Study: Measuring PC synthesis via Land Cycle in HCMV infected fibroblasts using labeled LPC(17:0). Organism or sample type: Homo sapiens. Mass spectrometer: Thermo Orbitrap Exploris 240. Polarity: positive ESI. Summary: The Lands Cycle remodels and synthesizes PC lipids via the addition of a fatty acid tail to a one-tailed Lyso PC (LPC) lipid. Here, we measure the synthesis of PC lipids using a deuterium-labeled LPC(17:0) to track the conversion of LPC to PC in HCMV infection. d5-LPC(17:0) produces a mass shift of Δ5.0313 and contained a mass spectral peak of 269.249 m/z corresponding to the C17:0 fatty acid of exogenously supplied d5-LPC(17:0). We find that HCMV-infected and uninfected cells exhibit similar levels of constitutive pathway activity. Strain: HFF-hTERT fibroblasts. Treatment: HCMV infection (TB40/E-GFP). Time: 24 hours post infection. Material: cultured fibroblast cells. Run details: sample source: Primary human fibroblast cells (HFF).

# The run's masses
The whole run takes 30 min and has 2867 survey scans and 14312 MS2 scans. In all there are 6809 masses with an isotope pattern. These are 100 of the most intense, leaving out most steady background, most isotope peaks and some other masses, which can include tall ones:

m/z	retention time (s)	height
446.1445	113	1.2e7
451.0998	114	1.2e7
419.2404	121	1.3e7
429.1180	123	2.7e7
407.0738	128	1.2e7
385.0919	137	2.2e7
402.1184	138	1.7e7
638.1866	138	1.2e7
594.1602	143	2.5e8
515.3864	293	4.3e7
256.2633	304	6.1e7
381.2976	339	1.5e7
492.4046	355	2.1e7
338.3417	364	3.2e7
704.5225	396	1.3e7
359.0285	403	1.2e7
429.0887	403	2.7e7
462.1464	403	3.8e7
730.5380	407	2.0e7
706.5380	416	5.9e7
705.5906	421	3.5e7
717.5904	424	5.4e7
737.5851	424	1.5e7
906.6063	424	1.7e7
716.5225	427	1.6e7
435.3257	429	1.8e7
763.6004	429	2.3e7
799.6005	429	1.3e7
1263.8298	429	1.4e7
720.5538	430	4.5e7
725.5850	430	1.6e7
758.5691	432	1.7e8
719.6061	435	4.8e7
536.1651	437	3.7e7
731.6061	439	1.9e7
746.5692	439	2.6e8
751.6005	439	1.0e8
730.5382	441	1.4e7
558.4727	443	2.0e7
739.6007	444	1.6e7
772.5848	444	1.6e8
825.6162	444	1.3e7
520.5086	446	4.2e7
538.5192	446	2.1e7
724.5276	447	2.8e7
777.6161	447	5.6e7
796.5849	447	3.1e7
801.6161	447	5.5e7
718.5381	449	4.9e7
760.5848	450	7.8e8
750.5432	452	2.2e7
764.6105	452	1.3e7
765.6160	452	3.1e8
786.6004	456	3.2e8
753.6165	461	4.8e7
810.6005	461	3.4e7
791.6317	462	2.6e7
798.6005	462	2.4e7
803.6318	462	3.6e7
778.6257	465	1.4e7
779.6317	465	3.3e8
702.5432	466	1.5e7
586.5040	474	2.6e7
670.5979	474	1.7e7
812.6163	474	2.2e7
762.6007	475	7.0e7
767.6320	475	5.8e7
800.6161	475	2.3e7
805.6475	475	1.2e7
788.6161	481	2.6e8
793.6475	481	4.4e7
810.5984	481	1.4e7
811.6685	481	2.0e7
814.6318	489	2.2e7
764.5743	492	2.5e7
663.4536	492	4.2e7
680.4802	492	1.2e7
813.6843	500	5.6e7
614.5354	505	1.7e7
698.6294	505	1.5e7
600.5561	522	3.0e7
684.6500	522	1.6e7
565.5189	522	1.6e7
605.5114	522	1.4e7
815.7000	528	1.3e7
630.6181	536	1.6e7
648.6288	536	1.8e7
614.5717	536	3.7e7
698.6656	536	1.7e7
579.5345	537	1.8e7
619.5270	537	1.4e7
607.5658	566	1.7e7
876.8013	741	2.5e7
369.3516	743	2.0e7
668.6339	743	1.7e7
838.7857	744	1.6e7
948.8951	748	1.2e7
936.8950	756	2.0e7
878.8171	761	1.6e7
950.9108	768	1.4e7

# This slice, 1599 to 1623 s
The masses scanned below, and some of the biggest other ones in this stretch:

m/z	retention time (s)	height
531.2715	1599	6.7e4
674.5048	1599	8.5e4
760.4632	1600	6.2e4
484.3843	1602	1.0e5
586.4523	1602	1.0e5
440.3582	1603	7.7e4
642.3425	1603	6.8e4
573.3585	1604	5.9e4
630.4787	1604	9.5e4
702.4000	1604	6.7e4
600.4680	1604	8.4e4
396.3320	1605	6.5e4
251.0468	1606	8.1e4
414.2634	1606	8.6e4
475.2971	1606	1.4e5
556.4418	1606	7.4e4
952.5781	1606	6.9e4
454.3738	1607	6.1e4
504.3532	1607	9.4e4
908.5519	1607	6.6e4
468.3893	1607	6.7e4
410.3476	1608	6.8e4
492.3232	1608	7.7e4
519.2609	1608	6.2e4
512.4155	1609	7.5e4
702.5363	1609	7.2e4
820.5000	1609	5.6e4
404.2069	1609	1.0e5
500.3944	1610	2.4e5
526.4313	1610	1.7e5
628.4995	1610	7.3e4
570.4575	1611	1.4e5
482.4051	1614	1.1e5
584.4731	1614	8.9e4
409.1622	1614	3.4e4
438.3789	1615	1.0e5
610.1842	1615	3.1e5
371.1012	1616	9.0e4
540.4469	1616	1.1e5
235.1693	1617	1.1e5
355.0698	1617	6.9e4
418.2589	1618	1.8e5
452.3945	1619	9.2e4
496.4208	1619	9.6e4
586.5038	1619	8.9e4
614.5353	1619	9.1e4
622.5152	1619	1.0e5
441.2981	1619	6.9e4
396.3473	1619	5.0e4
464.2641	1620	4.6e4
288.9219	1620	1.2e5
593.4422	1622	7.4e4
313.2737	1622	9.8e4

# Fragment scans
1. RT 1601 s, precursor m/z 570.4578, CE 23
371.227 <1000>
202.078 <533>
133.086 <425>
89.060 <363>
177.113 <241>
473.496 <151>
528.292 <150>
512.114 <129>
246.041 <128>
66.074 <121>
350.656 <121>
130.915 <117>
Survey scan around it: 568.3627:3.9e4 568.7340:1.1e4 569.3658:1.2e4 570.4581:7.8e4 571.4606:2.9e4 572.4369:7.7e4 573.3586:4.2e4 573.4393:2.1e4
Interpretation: Likely formula C29H60O9 ([M+NH4]+, ion C29H64NO9+). Confidence 0.93.
Peaks:
- 89.060: C4H9O2+
- 133.086: C6H13O3+
- 177.113: C8H17O4+
- 371.227: C16H35O9+
Candidates for C29H60O9 [M+NH4]+, with the chance of each:
- CCCCCCCCCCCC(C)OCCOCCOCCOCCOCCOCCOCCOCCO, p=0.26
- CCCCCCCCCCCCCOCCOCCOCCOCCOCCOCCOCCOCCO, p=0.07
- other, p=0.67

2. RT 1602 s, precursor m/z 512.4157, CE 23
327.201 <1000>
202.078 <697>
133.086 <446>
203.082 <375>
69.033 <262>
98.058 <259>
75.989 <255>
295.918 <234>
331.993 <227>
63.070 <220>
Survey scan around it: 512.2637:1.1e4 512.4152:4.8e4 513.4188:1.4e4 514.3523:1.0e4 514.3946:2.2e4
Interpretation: Likely formula C26H54O8 ([M+NH4]+, ion C26H58NO8+).

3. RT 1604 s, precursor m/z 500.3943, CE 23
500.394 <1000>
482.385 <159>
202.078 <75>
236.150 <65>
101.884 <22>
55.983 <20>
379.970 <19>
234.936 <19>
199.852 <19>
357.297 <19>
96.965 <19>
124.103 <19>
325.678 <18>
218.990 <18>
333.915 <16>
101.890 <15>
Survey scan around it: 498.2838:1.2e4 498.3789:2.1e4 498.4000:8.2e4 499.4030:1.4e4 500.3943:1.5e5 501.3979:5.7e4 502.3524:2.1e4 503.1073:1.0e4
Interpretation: Ion formula C28H54NO6+; adduct and structure open. A better scan would help confirm this.

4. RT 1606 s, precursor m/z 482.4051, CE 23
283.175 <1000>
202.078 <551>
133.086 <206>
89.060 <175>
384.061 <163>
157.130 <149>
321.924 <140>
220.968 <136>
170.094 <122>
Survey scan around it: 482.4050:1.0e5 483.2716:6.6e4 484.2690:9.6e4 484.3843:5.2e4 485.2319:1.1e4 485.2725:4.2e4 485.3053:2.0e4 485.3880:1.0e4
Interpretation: Likely formula C25H52O7 ([M+NH4]+, ion C25H56NO7+). Confidence 0.93.
Peaks:
- 283.175: C12H27O7+
Candidates for C25H52O7 [M+NH4]+, with the chance of each:
- CCCCCCCCCCCCCOCCOCCOCCOCCOCCOCCO, p=0.12
- CCCCCCCCCCCC(C)OCCOCCOCCOCCOCCOCCO (in silico), p=0.06
- other, p=0.82

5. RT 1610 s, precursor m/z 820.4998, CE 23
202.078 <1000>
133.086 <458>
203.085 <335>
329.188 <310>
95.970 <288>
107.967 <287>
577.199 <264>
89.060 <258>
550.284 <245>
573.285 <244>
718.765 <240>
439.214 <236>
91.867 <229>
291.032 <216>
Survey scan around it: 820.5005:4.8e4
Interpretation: No formula scored well. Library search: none.

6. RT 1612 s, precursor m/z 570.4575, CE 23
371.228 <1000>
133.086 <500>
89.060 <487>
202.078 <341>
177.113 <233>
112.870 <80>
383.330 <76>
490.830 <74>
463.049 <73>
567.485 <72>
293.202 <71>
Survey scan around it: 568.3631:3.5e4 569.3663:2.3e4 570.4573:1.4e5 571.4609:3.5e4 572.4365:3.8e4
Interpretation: Likely formula C29H60O9 ([M+NH4]+, ion C29H64NO9+). Confidence 0.95.
Peaks:
- 89.060: C4H9O2+
- 133.086: C6H13O3+
- 177.113: C8H17O4+
- 371.228: C16H35O9+
Candidates for C29H60O9 [M+NH4]+, with the chance of each:
- CCCCCCCCCCCC(C)OCCOCCOCCOCCOCCOCCOCCOCCO, p=0.26
- CCCCCCCCCCCCCOCCOCCOCCOCCOCCOCCOCCOCCO, p=0.07
- other, p=0.67

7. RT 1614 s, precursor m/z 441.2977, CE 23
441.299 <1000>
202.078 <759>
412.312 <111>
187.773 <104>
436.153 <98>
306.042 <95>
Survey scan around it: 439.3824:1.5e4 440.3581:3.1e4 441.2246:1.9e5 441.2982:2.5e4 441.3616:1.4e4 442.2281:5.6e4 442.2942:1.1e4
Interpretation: Tentative composition C26H42NaO4+. Another ion of the same compound would help confirm this. The spectrum may be mixed.

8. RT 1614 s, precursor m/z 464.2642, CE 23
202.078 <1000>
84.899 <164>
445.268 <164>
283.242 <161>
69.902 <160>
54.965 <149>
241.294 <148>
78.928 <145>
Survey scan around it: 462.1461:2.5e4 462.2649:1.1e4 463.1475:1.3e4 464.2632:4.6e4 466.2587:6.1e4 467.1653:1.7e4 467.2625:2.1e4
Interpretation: Ranked ion formulas (unconfirmed): C25H38NO7+, score 0.13. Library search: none.

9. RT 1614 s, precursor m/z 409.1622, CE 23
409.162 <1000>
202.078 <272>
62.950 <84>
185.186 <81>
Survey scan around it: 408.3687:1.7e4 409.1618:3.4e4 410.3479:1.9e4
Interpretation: Tentative composition C22H26NaO6+. Confidence 0.60.

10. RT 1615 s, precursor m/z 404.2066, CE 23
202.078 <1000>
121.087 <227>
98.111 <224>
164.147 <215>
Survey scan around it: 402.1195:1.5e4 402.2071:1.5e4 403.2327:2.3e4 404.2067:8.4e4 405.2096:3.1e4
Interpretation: Tentative composition C22H30NO6+. A better scan would help confirm this. Confidence 0.83.
Candidates for C22H26O6 [M+NH4]+, with the chance of each:
- Tofogliflozin, CCc1ccc(Cc2ccc3c(c2)C2(OC3)OC(CO)C(O)C(O)C2O)cc1, p=0.10
- other, p=0.90

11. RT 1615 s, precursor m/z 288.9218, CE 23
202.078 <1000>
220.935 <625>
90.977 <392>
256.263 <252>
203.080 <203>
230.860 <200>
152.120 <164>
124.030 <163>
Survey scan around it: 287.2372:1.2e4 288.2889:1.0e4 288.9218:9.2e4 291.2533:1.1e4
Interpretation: Likely inorganic or metal-containing ion. A better scan would help confirm this. Confidence 0.78.

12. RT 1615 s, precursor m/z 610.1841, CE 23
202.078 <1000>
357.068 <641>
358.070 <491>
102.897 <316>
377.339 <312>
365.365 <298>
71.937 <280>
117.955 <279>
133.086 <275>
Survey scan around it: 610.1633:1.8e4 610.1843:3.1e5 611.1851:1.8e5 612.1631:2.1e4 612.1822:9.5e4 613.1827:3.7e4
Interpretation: Likely siloxane background ion. A better scan would help confirm this. Confidence 0.93.

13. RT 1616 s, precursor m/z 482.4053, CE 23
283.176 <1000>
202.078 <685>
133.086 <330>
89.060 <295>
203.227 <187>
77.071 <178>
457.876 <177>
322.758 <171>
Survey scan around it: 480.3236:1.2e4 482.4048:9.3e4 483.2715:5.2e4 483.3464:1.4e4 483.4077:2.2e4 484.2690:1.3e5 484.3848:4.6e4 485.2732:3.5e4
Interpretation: Likely formula C25H52O7 ([M+NH4]+, ion C25H56NO7+). Confidence 0.94.
Peaks:
- 283.176: C12H27O7+
Candidates for C25H52O7 [M+NH4]+, with the chance of each:
- CCCCCCCCCCCCCOCCOCCOCCOCCOCCOCCO, p=0.12
- CCCCCCCCCCCC(C)OCCOCCOCCOCCOCCOCCO (in silico), p=0.06
- other, p=0.82

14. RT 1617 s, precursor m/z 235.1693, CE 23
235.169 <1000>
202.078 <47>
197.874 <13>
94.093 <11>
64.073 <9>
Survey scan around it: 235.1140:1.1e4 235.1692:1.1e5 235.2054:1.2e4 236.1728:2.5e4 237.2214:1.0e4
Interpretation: Tentative composition C15H23O2+.

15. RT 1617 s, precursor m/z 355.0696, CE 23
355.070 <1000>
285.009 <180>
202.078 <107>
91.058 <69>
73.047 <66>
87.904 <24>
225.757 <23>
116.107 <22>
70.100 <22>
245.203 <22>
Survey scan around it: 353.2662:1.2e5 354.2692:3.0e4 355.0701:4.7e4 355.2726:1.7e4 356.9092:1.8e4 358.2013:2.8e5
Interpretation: Likely siloxane background ion. Confidence 0.95.

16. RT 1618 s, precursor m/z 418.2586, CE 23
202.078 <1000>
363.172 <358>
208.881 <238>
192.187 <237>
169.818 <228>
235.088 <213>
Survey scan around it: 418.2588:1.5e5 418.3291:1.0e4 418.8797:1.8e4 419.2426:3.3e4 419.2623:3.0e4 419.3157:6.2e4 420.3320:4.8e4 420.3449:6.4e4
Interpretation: Tentative composition C24H36NO5+. A better scan would help confirm this. Confidence 0.73.
Candidates for C24H35NO5 [M+H]+, with the chance of each:
- Decoquinate, CCCCCCCCCCOc1cc2c(O)c(C(=O)OCC)cnc2cc1OCC, p=0.22
- other, p=0.78

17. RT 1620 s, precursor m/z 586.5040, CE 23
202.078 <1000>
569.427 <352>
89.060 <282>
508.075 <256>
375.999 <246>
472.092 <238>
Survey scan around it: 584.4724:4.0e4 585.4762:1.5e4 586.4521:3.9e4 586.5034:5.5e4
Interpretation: Tentative composition C34H68NO6+. A better scan would help confirm this.

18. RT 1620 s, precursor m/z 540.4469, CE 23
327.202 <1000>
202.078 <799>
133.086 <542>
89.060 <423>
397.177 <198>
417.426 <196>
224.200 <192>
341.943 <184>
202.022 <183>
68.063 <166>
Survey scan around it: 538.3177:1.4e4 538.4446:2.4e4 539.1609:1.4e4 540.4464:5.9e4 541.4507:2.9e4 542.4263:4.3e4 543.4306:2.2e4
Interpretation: Tentatively CCCCCCCCCCCCCCOCCOCCOCCOCCOCCOCCOCCO or a related isomer (C28H58O8, [M+NH4]+). Confidence 0.50.
Peaks:
- 327.202: C14H31O8+
Candidates for C28H58O8 [M+NH4]+, with the chance of each:
- CCCCCCCCCCCCCCOCCOCCOCCOCCOCCOCCOCCO, p=0.40
- CCCCCCCCCCCCC(C)OCCOCCOCCOCCOCCOCCOCCO (in silico), p=0.03
- other, p=0.57

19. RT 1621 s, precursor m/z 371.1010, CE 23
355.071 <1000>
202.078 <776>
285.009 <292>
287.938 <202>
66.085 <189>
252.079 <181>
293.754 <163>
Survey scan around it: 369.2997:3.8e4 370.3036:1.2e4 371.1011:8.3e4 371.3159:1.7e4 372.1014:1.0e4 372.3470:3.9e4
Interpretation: Likely siloxane background ion. A better scan would help confirm this. Confidence 0.93.

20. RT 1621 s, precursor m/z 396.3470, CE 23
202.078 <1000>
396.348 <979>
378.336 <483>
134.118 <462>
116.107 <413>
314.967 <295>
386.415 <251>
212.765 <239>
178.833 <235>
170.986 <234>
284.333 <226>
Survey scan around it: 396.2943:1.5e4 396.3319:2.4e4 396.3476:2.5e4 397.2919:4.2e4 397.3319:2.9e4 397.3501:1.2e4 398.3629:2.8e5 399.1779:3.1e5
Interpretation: Tentative composition C24H46NO3+. The spectrum may be mixed.

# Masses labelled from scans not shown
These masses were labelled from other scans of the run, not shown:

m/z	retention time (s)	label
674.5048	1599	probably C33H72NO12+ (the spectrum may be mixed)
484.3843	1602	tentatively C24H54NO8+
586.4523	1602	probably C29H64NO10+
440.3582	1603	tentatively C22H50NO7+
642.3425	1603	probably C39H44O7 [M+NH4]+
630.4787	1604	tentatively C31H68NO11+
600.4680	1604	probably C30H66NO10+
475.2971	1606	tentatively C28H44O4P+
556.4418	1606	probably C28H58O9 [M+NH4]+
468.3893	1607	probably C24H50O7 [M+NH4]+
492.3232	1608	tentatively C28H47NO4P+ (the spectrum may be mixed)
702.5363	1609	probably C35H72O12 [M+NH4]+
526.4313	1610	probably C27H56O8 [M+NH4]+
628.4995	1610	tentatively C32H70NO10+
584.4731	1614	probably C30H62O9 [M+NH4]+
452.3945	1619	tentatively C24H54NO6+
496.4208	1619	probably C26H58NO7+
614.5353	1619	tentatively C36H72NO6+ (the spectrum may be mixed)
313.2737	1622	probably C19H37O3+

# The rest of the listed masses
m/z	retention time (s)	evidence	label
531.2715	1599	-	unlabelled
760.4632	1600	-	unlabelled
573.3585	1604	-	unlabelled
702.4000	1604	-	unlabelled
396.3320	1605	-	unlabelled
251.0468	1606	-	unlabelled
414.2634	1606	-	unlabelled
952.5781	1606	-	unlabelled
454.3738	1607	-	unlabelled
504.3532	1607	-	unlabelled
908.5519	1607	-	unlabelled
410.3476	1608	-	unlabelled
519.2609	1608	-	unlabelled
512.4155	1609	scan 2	probably C26H54O8 [M+NH4]+
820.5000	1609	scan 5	unlabelled
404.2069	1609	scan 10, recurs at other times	tentatively C22H30NO6+ (perhaps background, or a peak's tail)
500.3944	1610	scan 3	probably C28H54NO6+
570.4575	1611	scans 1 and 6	probably C29H60O9 [M+NH4]+
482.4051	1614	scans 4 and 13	probably C25H52O7 [M+NH4]+
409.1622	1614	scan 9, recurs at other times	tentatively C22H26NaO6+ (perhaps background, or a peak's tail)
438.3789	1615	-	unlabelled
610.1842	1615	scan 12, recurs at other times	probably a siloxane background ion (perhaps background, or a peak's tail)
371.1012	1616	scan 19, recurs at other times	probably a siloxane background ion (perhaps background, or a peak's tail)
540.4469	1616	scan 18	tentatively CCCCCCCCCCCCCCOCCOCCOCCOCCOCCOCCOCCO or an isomer, C28H58O8 [M+NH4]+, usually a lab contaminant
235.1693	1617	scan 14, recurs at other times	tentatively C15H23O2+ (perhaps background, or a peak's tail)
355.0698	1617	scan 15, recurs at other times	probably a siloxane background ion (perhaps background, or a peak's tail)
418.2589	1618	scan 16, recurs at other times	tentatively C24H36NO5+ (perhaps background, or a peak's tail)
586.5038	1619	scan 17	tentatively C34H68NO6+
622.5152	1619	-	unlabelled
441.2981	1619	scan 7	tentatively C26H42NaO4+ (the spectrum may be mixed)
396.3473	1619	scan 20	tentatively C24H46NO3+ (the spectrum may be mixed)
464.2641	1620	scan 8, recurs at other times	unlabelled (perhaps background, or a peak's tail)
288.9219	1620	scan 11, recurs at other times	probably an inorganic or metal-containing ion (perhaps background, or a peak's tail)
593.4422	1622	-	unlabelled